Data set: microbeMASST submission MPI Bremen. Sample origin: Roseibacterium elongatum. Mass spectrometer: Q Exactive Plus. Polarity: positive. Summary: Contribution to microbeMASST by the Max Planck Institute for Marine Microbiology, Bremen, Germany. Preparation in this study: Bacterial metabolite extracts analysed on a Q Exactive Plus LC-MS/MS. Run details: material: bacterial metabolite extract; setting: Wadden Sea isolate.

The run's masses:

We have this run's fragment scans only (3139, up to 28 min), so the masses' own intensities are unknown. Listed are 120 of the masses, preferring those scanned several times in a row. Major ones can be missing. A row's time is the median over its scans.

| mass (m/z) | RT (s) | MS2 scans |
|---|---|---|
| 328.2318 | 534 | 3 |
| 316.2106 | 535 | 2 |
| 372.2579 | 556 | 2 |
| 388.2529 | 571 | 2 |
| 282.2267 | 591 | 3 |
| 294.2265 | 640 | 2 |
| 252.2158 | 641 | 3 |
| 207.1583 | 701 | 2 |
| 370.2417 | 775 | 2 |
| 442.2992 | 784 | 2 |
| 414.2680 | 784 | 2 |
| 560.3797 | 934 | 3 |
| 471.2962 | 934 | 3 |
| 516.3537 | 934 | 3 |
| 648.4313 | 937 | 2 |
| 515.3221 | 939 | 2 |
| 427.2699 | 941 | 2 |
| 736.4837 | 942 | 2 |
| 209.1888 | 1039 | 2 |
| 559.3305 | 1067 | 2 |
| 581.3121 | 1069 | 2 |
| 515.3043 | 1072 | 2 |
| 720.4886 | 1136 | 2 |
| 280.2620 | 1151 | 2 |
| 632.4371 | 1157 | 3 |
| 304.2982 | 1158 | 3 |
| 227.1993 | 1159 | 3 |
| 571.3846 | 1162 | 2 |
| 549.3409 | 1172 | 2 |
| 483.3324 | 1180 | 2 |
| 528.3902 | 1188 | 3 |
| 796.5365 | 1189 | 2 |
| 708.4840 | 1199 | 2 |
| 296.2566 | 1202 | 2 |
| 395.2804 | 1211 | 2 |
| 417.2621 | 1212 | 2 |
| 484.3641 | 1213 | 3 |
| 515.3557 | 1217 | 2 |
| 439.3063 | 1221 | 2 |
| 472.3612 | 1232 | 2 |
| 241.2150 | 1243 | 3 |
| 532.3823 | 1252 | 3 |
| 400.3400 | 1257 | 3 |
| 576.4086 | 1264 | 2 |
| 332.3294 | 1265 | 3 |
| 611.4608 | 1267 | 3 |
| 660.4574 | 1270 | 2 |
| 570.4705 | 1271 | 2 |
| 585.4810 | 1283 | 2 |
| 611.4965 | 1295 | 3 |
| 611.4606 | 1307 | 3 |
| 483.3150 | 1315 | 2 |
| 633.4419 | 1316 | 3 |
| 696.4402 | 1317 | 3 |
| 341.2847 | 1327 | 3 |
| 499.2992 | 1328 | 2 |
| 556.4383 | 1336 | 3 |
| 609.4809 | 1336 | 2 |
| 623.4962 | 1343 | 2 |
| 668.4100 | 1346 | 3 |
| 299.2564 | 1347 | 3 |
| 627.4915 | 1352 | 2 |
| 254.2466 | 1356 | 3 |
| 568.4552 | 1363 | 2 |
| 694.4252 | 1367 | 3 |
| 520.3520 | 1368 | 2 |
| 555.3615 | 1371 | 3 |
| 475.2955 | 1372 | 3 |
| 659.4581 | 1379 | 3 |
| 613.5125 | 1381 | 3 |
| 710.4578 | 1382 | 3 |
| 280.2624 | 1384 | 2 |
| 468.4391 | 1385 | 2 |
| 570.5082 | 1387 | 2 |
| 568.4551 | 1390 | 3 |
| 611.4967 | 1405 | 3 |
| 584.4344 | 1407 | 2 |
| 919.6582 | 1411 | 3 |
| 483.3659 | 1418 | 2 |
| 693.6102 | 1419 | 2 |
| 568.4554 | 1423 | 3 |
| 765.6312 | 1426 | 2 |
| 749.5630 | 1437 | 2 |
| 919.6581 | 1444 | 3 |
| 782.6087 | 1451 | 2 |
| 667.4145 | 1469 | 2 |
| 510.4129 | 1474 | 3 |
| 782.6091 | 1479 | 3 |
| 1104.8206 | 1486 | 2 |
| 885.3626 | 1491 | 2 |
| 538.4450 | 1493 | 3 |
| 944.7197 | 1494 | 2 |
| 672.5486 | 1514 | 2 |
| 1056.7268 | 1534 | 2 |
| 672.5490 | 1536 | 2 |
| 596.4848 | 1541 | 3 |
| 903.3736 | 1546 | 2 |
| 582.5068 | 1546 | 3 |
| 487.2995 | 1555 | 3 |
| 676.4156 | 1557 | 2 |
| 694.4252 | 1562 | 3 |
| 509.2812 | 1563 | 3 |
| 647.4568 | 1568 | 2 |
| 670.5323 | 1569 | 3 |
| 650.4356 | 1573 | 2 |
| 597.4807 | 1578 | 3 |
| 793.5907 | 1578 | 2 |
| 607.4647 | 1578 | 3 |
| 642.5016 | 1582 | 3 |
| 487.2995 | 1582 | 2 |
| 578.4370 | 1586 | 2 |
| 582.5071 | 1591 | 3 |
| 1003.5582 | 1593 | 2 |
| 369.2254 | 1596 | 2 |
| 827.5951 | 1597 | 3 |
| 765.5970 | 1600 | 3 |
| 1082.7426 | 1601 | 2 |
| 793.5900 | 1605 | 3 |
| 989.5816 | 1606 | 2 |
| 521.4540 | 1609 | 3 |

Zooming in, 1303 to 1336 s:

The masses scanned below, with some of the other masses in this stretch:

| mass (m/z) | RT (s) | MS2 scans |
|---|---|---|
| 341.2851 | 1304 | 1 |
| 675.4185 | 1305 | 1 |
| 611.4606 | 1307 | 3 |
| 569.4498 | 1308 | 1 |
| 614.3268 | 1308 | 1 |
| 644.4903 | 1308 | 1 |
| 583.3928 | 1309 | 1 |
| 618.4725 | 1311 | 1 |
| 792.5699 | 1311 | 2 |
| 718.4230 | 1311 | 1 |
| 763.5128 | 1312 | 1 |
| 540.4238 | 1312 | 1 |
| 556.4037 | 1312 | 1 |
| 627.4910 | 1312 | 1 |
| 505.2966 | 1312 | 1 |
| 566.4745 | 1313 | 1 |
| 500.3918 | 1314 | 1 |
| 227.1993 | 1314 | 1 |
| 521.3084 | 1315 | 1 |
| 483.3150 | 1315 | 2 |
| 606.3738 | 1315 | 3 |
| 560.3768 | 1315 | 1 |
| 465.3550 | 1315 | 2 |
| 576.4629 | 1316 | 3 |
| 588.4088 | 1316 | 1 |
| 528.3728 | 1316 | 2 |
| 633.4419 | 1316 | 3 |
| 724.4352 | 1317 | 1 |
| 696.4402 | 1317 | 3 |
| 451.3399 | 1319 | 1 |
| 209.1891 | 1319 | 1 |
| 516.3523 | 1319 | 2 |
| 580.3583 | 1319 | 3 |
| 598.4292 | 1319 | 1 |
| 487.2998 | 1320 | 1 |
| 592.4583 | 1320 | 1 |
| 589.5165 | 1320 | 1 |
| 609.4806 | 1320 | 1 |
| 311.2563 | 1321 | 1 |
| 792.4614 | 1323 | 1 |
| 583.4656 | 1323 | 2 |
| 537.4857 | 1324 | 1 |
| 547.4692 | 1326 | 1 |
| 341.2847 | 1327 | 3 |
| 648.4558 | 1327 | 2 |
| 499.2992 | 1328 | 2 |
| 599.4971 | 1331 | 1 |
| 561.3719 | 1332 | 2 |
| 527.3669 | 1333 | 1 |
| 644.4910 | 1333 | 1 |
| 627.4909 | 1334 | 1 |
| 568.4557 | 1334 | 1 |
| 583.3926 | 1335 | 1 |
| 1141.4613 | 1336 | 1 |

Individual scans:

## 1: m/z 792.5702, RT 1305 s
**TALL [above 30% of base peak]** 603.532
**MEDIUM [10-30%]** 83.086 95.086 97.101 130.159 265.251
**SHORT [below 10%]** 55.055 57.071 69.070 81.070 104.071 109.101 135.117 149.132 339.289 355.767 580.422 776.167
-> Composition C42H83NO10P+; not identified further. Estimated probability 0.98.
Annotated peaks:
m/z 603.532 C39H71O4+
m/z 339.289 C21H39O3+
m/z 265.251 C18H33O+
m/z 149.132 C11H17+
m/z 135.117 C10H15+
m/z 109.101 C8H13+
m/z 97.101 C7H13+
m/z 95.086 C7H11+
m/z 83.086 C6H11+
m/z 81.070 C6H9+
m/z 69.070 C5H9+
m/z 57.071 C4H9+
m/z 55.055 C4H7+

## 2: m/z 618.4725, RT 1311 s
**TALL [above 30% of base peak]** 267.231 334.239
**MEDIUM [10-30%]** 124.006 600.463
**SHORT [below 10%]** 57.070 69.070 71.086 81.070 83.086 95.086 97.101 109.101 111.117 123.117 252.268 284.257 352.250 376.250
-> Likely formula C34H67NO6S ([M+H]+, ion C34H68NO6S+). Estimated probability 0.93. Likely class: Fatty Acyls.
Possible structures for C34H67NO6S [M+H]+ (probability):
CC(C)CCCCCCCCCCCC(=O)CC(=O)NC(CS(=O)(=O)O)C(O)CCCCCCCCCCCC(C)C (in silico) 0.10
other 0.90
Annotated peaks:
m/z 600.463 C34H66NO5S+ (H2O lost)
m/z 376.250 C19H38NO4S+
m/z 352.250 C17H38NO4S+
m/z 334.239 C17H36NO3S+
m/z 284.257 C17H34NO2+
m/z 267.231 C17H31O2+
m/z 252.268 C17H34N+
m/z 124.006 C2H6NO3S+
m/z 109.101 C8H13+
m/z 95.086 C7H11+

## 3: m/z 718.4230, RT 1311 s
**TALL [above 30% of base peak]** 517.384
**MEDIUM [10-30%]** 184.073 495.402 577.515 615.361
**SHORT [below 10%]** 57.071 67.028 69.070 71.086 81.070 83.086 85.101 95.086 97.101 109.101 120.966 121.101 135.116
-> Small ions: 97.101 C7H13+, 95.086 C7H11+, 83.086 C6H11+, 81.070 C6H9+. No confident formula. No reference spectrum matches.

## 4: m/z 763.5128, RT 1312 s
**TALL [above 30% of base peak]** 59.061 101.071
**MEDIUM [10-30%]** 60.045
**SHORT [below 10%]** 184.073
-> Small ions: 101.071 C4H9N2O+, 60.045 C2H6NO+, 59.061 C2H7N2+. No confident formula. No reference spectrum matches.

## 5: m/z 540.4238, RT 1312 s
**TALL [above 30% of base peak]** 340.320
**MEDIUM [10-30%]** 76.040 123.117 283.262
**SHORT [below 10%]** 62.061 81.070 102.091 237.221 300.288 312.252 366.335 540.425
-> Likely formula C31H57NO6 ([M+H]+, ion C31H58NO6+). Estimated probability 0.90.
Possible structures for C31H57NO6 [M+H]+ (probability):
CCCCCCCCCCCCCCCC(=O)OCCN1C(C)(C)CC(OC(=O)CCC(=O)O)CC1(C)C (in silico) 0.22
other 0.78
Annotated peaks:
m/z 540.425 precursor
m/z 366.335 C23H44NO2+ (C8H14O4 lost)
m/z 340.320 C21H42NO2+
m/z 283.262 C18H35O2+
m/z 102.091 C5H12NO+
m/z 81.070 C6H9+
m/z 76.040 C2H6NO2+

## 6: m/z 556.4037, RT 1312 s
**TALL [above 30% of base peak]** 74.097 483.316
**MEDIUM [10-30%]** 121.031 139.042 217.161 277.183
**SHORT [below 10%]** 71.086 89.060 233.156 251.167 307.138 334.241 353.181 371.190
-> Small ions: 74.097 C4H12N+, 71.086 C5H11+. No confident formula. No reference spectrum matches.

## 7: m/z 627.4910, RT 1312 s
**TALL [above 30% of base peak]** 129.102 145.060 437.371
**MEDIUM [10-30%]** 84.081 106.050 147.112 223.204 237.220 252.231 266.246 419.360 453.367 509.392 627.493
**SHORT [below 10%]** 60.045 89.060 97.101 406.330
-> Composition C35H67N2O7+; not identified further. A better scan would help confirm this. Estimated probability 0.98.
Annotated peaks:
m/z 627.493 precursor
m/z 509.392 C29H53N2O5+ (C6H14O2 lost)
m/z 453.367 C26H49N2O4+ (C9H18O3 lost)
m/z 406.330 C25H44NO3+
m/z 237.220 C16H29O+
m/z 147.112 C6H15N2O2+
m/z 145.060 C5H9N2O3+
m/z 129.102 C6H13N2O+
m/z 106.050 C3H8NO3+
m/z 97.101 C7H13+
m/z 84.081 C5H10N+
m/z 60.045 C2H6NO+

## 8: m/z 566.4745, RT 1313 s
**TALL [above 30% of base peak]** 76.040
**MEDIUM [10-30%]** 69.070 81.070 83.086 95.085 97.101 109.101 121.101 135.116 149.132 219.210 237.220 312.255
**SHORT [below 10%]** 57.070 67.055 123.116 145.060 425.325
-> Likely formula C34H63NO5 ([M+H]+, ion C34H64NO5+). Estimated probability 0.95.
Possible structures for C34H63NO5 [M+H]+ (probability):
CC(C)CCCCCCCC=CCCC(=O)OC(CCCCCCCCCCCC(C)C)CC(=O)NCC(=O)O 0.21
CCCCCC=CCCCCCCCC(=O)OC(CCCCCCCC)CCCCCCCC(=O)NCC(=O)O 0.07
2-[8-[(Z)-hexadec-9-enoyl]oxyhexadecanoylamino]acetic acid, CCCCCCC=CCCCCCCCC(=O)OC(CCCCCCCC)CCCCCCC(=O)NCC(=O)O 0.03
other 0.69
Annotated peaks:
m/z 425.325 C25H45O5+ (C9H19N lost)
m/z 237.220 C16H29O+
m/z 219.210 C16H27+
m/z 149.132 C11H17+
m/z 135.116 C10H15+
m/z 121.101 C9H13+
m/z 109.101 C8H13+
m/z 97.101 C7H13+
m/z 95.085 C7H11+
m/z 83.086 C6H11+
m/z 81.070 C6H9+
m/z 76.040 C2H6NO2+
m/z 69.070 C5H9+
m/z 67.055 C5H7+
m/z 57.070 C4H9+

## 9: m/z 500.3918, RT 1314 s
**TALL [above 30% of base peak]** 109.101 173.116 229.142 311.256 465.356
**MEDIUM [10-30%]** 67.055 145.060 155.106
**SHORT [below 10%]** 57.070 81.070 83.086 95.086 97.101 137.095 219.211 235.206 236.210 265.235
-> Composition C28H54NO6+; not identified further. Estimated probability 0.97.
Annotated peaks:
m/z 465.356 C28H49O5+ (H2O + NH3 lost)
m/z 235.206 C16H27O+
m/z 229.142 C12H21O4+
m/z 219.211 C16H27+
m/z 173.116 C9H17O3+
m/z 155.106 C9H15O2+
m/z 137.095 C9H13O+
m/z 109.101 C8H13+
m/z 97.101 C7H13+
m/z 95.086 C7H11+
m/z 83.086 C6H11+
m/z 81.070 C6H9+
m/z 67.055 C5H7+
m/z 57.070 C4H9+

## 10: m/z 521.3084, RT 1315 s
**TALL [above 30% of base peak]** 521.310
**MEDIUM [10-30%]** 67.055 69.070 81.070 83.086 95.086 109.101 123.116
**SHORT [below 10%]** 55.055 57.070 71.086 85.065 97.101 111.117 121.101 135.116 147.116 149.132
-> Likely formula C24H50O8S ([M+Na]+, ion C24H50NaO8S+). Another ion of the same compound would help confirm this. Estimated probability 0.75.
Annotated peaks:
m/z 521.310 precursor
m/z 149.132 C11H17+
m/z 147.116 C11H15+
m/z 135.116 C10H15+
m/z 121.101 C9H13+
m/z 111.117 C8H15+
m/z 109.101 C8H13+
m/z 97.101 C7H13+
m/z 95.086 C7H11+
m/z 85.065 C5H9O+
m/z 83.086 C6H11+
m/z 81.070 C6H9+
m/z 71.086 C5H11+
m/z 69.070 C5H9+
m/z 67.055 C5H7+
m/z 57.070 C4H9+
m/z 55.055 C4H7+

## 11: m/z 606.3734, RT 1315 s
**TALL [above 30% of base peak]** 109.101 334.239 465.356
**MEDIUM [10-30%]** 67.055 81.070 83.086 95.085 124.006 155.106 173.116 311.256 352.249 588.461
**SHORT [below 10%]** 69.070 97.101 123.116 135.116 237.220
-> Ion formula probably C30H57NO9P+. Estimated probability 0.78.
Annotated peaks:
m/z 465.356 C28H49O5+ (C2H8NO4P lost)
m/z 173.116 C9H17O3+
m/z 155.106 C9H15O2+
m/z 135.116 C10H15+
m/z 109.101 C8H13+
m/z 97.101 C7H13+
m/z 95.085 C7H11+
m/z 83.086 C6H11+
m/z 81.070 C6H9+
m/z 69.070 C5H9+
m/z 67.055 C5H7+

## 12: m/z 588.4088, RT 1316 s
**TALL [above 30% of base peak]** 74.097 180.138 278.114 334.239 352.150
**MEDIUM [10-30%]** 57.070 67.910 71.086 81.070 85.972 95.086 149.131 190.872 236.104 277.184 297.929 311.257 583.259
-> Small ions: 95.086 C7H11+, 81.070 C6H9+, 74.097 C4H12N+, 71.086 C5H11+, 57.070 C4H9+. No confident formula. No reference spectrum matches.

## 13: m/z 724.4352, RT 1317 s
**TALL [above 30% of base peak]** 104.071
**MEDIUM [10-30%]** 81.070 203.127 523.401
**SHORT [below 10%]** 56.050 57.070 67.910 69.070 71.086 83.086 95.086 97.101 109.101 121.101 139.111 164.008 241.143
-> Candidate ion formulas, none certain: C35H67NO12P+ 0.58; C40H63NNaO9+ 0.14. Under C35H67NO12P+: peaks explained: 241.143 C13H21O4+, 203.127 C10H19O4+, 139.111 C9H15O+, 121.101 C9H13+, 104.071 C4H10NO2+, 95.086 C7H11+, 81.070 C6H9+, 56.050 C3H6N+. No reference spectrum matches.

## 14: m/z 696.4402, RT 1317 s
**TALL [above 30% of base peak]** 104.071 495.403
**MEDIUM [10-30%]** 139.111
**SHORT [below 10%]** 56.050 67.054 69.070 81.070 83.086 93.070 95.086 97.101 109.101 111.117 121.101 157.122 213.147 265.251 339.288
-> Candidate ion formulas, none certain: C34H67NO11P+ 0.66; C36H62N3O10+ 0.12. Under C34H67NO11P+: fragments: 495.403 C30H55O5+, 265.251 C18H33O+, 213.147 C12H21O3+, 139.111 C9H15O+, 121.101 C9H13+, 104.071 C4H10NO2+, 97.101 C7H13+, 95.086 C7H11+, 81.070 C6H9+, 69.070 C5H9+, 56.050 C3H6N+. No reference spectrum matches.

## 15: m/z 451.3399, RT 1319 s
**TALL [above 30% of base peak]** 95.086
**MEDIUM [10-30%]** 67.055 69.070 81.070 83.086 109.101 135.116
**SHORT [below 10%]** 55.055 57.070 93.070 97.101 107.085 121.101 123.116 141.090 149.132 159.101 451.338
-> Composition C27H47O5+; not identified further. Possibly formed in the source. Estimated probability 0.96.
Annotated peaks:
m/z 451.338 precursor
m/z 159.101 C8H15O3+
m/z 149.132 C11H17+
m/z 141.090 C8H13O2+
m/z 135.116 C10H15+
m/z 121.101 C9H13+
m/z 109.101 C8H13+
m/z 107.085 C8H11+
m/z 97.101 C7H13+
m/z 95.086 C7H11+
m/z 93.070 C7H9+
m/z 83.086 C6H11+
m/z 81.070 C6H9+
m/z 69.070 C5H9+
m/z 67.055 C5H7+
m/z 57.070 C4H9+
m/z 55.055 C4H7+

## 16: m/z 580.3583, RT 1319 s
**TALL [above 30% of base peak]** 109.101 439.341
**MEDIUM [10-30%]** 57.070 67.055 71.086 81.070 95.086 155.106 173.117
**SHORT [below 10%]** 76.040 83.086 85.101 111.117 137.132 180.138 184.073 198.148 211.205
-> Composition C28H55NO9P+; not identified further. Estimated probability 1.00.
Annotated peaks:
m/z 439.341 C26H47O5+ (C2H8NO4P lost)
m/z 211.205 C14H27O+
m/z 184.073 C5H15NO4P+
m/z 173.117 C9H17O3+
m/z 155.106 C9H15O2+
m/z 109.101 C8H13+
m/z 95.086 C7H11+
m/z 81.070 C6H9+
m/z 71.086 C5H11+
m/z 67.055 C5H7+
m/z 57.070 C4H9+

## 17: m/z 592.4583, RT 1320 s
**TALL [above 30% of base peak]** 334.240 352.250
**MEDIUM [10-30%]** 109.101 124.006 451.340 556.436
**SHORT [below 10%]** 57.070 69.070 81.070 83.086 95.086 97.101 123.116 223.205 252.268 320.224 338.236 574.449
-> Likely formula C32H65NO6S ([M+H]+, ion C32H66NO6S+). Estimated probability 0.95.
Possible structures for C32H65NO6S [M+H]+ (probability):
CC(C)CCCCCCCCCCCC(O)C(CS(=O)(=O)O)NC(=O)C(O)CCCCCCCCCCC(C)C 0.23
CCCCCCCCCCCCCCC(O)C(CS(=O)(=O)O)NC(=O)C(O)CCCCCCCCCCCCC 0.03
other 0.74
Annotated peaks:
m/z 352.250 C17H38NO4S+
m/z 334.240 C17H36NO3S+
m/z 320.224 C16H34NO3S+
m/z 252.268 C17H34N+
m/z 124.006 C2H6NO3S+
m/z 109.101 C8H13+
m/z 97.101 C7H13+
m/z 95.086 C7H11+
m/z 83.086 C6H11+
m/z 81.070 C6H9+

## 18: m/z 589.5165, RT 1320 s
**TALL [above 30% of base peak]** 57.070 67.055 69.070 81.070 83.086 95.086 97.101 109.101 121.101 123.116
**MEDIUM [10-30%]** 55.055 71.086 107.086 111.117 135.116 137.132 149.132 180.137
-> Composition C38H69O4+; not identified further. Estimated probability 0.99. Likely class: Glycerolipids.
Annotated peaks:
m/z 149.132 C11H17+
m/z 137.132 C10H17+
m/z 135.116 C10H15+
m/z 121.101 C9H13+
m/z 111.117 C8H15+
m/z 109.101 C8H13+
m/z 107.086 C8H11+
m/z 97.101 C7H13+
m/z 95.086 C7H11+
m/z 83.086 C6H11+
m/z 81.070 C6H9+
m/z 71.086 C5H11+
m/z 69.070 C5H9+
m/z 67.055 C5H7+
m/z 57.070 C4H9+
m/z 55.055 C4H7+

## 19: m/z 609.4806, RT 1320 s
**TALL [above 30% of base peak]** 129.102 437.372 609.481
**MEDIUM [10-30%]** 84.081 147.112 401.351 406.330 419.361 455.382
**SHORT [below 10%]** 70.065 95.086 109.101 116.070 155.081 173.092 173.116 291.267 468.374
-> Ion formula probably C35H65N2O6+. Estimated probability 0.77.
Annotated peaks:
m/z 609.481 precursor
m/z 455.382 C26H51N2O4+ (C9H14O2 lost)
m/z 437.372 C26H49N2O3+ (C9H16O3 lost)
m/z 419.361 C26H47N2O2+ (C9H18O4 lost)
m/z 406.330 C25H44NO3+
m/z 401.351 C26H45N2O+
m/z 155.081 C7H11N2O2+
m/z 147.112 C6H15N2O2+
m/z 129.102 C6H13N2O+
m/z 116.070 C5H10NO2+
m/z 109.101 C8H13+
m/z 84.081 C5H10N+
m/z 70.065 C4H8N+

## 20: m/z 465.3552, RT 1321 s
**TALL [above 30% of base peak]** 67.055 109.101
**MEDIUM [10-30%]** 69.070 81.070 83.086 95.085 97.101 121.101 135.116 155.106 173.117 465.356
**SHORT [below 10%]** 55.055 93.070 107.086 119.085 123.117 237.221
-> Composition C28H49O5+; not identified further. Possibly formed in the source. Estimated probability 0.95.
Annotated peaks:
m/z 465.356 precursor
m/z 237.221 C16H29O+
m/z 173.117 C9H17O3+
m/z 155.106 C9H15O2+
m/z 135.116 C10H15+
m/z 121.101 C9H13+
m/z 119.085 C9H11+
m/z 109.101 C8H13+
m/z 107.086 C8H11+
m/z 97.101 C7H13+
m/z 95.085 C7H11+
m/z 93.070 C7H9+
m/z 83.086 C6H11+
m/z 81.070 C6H9+
m/z 69.070 C5H9+
m/z 67.055 C5H7+
m/z 55.055 C4H7+

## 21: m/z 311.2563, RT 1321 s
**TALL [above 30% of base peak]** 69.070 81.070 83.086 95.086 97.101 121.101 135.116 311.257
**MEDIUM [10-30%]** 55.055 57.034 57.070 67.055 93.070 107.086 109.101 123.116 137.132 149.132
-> Composition C19H35O3+; not identified further. Estimated probability 1.00. Likely class: Glycerolipids. Possibly formed in the source.
Annotated peaks:
m/z 311.257 precursor
m/z 149.132 C11H17+ (C8H18O3 lost)
m/z 137.132 C10H17+ (C9H18O3 lost)
m/z 135.116 C10H15+ (C9H20O3 lost)
m/z 121.101 C9H13+ (C10H22O3 lost)
m/z 109.101 C8H13+
m/z 107.086 C8H11+
m/z 97.101 C7H13+
m/z 95.086 C7H11+
m/z 93.070 C7H9+
m/z 83.086 C6H11+
m/z 81.070 C6H9+
m/z 69.070 C5H9+
m/z 67.055 C5H7+
m/z 57.070 C4H9+
m/z 57.034 C3H5O+
m/z 55.055 C4H7+

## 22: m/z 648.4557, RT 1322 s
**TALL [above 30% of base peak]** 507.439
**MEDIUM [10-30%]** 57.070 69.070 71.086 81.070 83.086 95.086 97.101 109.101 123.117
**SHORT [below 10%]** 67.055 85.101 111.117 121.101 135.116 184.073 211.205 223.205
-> Composition C34H67NO8P+; not identified further. Estimated probability 1.00.
Annotated peaks:
m/z 507.439 C32H59O4+ (C2H8NO4P lost)
m/z 223.205 C15H27O+
m/z 211.205 C14H27O+
m/z 184.073 C5H15NO4P+
m/z 135.116 C10H15+
m/z 121.101 C9H13+
m/z 111.117 C8H15+
m/z 109.101 C8H13+
m/z 97.101 C7H13+
m/z 95.086 C7H11+
m/z 85.101 C6H13+
m/z 83.086 C6H11+
m/z 81.070 C6H9+
m/z 71.086 C5H11+
m/z 69.070 C5H9+
m/z 67.055 C5H7+
m/z 57.070 C4H9+

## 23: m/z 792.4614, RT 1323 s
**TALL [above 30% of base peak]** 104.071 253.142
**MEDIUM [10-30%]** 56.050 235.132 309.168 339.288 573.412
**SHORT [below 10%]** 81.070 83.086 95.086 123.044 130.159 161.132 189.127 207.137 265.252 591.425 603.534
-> Small ions: 161.132 C12H17+, 104.071 C4H10NO2+, 56.050 C3H6N+. No confident formula. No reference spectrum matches.

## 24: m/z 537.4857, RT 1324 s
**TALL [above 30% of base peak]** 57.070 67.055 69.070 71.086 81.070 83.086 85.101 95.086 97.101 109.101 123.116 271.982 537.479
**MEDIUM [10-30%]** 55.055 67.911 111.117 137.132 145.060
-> Candidate ion formulas, none certain: C34H65O4+ 0.89. The first would be C34H64O4 as [M+H]+. Under C34H65O4+: assigned product ions: 137.132 C10H17+, 111.117 C8H15+, 109.101 C8H13+, 97.101 C7H13+, 95.086 C7H11+, 85.101 C6H13+, 83.086 C6H11+, 81.070 C6H9+, 71.086 C5H11+, 69.070 C5H9+, 67.055 C5H7+, 57.070 C4H9+, 55.055 C4H7+. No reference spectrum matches. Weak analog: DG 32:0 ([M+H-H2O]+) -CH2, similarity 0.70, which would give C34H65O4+.

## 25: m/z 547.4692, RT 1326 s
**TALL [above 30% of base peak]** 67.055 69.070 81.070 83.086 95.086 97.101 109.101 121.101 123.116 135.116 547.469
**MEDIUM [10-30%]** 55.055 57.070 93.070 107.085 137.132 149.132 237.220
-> Composition C35H63O4+; not identified further. Estimated probability 0.99. Likely class: Glycerolipids.
Annotated peaks:
m/z 547.469 precursor
m/z 237.220 C16H29O+
m/z 149.132 C11H17+
m/z 137.132 C10H17+
m/z 135.116 C10H15+
m/z 121.101 C9H13+
m/z 109.101 C8H13+
m/z 107.085 C8H11+
m/z 97.101 C7H13+
m/z 95.086 C7H11+
m/z 93.070 C7H9+
m/z 83.086 C6H11+
m/z 81.070 C6H9+
m/z 69.070 C5H9+
m/z 67.055 C5H7+
m/z 57.070 C4H9+
m/z 55.055 C4H7+

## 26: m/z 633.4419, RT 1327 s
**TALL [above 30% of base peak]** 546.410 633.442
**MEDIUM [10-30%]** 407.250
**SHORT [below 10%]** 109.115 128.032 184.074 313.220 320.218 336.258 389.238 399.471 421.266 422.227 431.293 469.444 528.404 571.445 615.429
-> Likely formula C34H62N2O7 ([M+Na]+, ion C34H62N2NaO7+). Estimated probability 0.98. Likely class: Carboxylic acids and derivatives.
Possible structures for C34H62N2O7 [M+Na]+ (probability):
CCCCC=CCCCCCCCC(=O)OC(CCCCCCC)CCCCCCC(=O)NCC(=O)NC(CO)C(=O)O 0.43
CC(C)CCCCCCC=CCCC(=O)OC(CCCCCCCCCC(C)C)CC(=O)NCC(=O)NC(CO)C(=O)O (in silico) 0.03
other 0.54
Annotated peaks:
m/z 633.442 precursor
m/z 571.445 C33H60N2NaO4+ (CH2O3 lost)
m/z 546.410 C31H57NNaO5+ (C3H5NO2 lost)
m/z 421.266 C21H38N2NaO5+
m/z 407.250 C20H36N2NaO5+
m/z 320.218 C17H31NNaO3+
m/z 128.032 C3H7NNaO3+

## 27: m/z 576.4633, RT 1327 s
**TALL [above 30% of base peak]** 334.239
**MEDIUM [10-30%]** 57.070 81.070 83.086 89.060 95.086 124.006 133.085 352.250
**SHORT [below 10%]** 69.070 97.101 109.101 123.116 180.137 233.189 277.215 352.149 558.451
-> Likely formula C32H65NO5S ([M+H]+, ion C32H66NO5S+). Estimated probability 0.98.
Annotated peaks:
m/z 352.250 C17H38NO4S+
m/z 334.239 C17H36NO3S+
m/z 277.215 C18H29O2+
m/z 180.137 C11H18NO+
m/z 124.006 C2H6NO3S+
m/z 109.101 C8H13+
m/z 97.101 C7H13+
m/z 95.086 C7H11+
m/z 83.086 C6H11+
m/z 81.070 C6H9+
m/z 69.070 C5H9+
m/z 57.070 C4H9+

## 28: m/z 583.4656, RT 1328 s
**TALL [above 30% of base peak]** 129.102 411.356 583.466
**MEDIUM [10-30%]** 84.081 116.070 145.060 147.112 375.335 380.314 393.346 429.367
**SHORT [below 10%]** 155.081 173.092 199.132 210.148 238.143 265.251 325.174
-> Candidate ion formulas, none certain: C33H63N2O6+ 0.68. The first would be C33H62N2O6 as [M+H]+. Under C33H63N2O6+: assigned ions: 429.367 C24H49N2O4+, 411.356 C24H47N2O3+, 393.346 C24H45N2O2+, 380.314 C23H42NO3+, 375.335 C24H43N2O+, 238.143 C13H20NO3+, 210.148 C12H20NO2+, 199.132 C11H19O3+, 173.092 C7H13N2O3+, 147.112 C6H15N2O2+, 145.060 C5H9N2O3+, 129.102 C6H13N2O+, 116.070 C5H10NO2+, 84.081 C5H10N+. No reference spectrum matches.

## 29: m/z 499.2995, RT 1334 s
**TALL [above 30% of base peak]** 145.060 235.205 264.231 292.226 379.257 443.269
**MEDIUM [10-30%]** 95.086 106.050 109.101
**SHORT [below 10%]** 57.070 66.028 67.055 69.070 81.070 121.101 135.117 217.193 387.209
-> Small ions: 145.060 C5H9N2O3+, 135.117 C10H15+, 109.101 C8H13+, 106.050 C3H8NO3+, 81.070 C6H9+, 69.070 C5H9+, 67.055 C5H7+, 57.070 C4H9+. No confident formula. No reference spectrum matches.

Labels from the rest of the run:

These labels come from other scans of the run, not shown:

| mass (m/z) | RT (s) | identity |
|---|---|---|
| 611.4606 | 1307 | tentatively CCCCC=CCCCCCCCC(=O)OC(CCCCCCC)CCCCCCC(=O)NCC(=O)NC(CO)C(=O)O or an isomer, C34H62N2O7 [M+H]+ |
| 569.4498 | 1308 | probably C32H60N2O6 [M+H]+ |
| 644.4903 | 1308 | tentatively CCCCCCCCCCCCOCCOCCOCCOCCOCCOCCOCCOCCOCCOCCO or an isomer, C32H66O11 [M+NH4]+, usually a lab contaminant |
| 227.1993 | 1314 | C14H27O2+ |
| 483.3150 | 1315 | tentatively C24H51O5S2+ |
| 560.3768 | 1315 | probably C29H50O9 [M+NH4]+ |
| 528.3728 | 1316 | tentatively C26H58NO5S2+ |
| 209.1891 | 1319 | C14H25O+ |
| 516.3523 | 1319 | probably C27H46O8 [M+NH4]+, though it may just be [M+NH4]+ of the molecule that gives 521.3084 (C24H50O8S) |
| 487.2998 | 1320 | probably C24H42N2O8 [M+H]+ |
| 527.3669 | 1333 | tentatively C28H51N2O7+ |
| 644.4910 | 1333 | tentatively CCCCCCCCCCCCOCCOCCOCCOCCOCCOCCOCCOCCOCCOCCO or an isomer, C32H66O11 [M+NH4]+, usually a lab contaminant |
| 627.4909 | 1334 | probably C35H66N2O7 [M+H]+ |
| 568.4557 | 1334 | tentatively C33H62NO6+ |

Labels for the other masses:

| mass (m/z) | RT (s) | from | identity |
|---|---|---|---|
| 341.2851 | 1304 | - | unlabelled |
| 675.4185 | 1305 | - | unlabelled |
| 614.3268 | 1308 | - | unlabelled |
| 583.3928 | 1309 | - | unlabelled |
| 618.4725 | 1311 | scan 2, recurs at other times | probably C34H67NO6S [M+H]+ (perhaps background, or a peak's tail) |
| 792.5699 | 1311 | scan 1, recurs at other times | C42H83NO10P+ (perhaps background, or a peak's tail) |
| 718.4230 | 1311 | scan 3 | unlabelled |
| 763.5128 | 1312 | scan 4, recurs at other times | unlabelled (perhaps background, or a peak's tail) |
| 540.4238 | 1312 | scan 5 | probably C31H57NO6 [M+H]+ |
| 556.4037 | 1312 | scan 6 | unlabelled |
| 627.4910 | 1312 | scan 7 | probably C35H67N2O7+ |
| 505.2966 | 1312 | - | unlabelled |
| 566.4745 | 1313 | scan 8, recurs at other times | probably C34H63NO5 [M+H]+ (perhaps background, or a peak's tail) |
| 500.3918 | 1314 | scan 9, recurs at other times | C28H54NO6+ (perhaps background, or a peak's tail) |
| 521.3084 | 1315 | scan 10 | probably C24H50O8S [M+Na]+ |
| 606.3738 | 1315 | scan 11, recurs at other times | tentatively C30H57NO9P+ (perhaps background, or a peak's tail) |
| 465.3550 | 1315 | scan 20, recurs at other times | probably C28H49O5+ (perhaps background, or a peak's tail) |
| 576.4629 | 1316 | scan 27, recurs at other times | probably C32H65NO5S [M+H]+ (perhaps background, or a peak's tail) |
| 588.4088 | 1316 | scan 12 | unlabelled |
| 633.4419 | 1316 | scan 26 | probably C34H62N2O7 [M+Na]+ |
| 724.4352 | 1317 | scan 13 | unlabelled |
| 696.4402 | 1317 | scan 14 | unlabelled |
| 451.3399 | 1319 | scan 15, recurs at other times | C27H47O5+ (perhaps background, or a peak's tail) |
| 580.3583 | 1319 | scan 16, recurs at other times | C28H55NO9P+ (perhaps background, or a peak's tail) |
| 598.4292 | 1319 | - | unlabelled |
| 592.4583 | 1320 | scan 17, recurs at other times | probably C32H65NO6S [M+H]+ (perhaps background, or a peak's tail) |
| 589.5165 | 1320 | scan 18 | C38H69O4+ |
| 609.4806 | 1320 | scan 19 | tentatively C35H65N2O6+ |
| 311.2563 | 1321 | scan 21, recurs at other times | C19H35O3+ (perhaps background, or a peak's tail) |
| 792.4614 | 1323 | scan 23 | unlabelled |
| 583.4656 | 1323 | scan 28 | unlabelled |
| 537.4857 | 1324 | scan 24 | unlabelled |
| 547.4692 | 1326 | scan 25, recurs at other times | C35H63O4+ (perhaps background, or a peak's tail) |
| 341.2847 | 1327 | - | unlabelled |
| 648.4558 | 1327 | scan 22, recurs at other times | C34H67NO8P+ (perhaps background, or a peak's tail) |
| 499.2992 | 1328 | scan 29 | unlabelled |
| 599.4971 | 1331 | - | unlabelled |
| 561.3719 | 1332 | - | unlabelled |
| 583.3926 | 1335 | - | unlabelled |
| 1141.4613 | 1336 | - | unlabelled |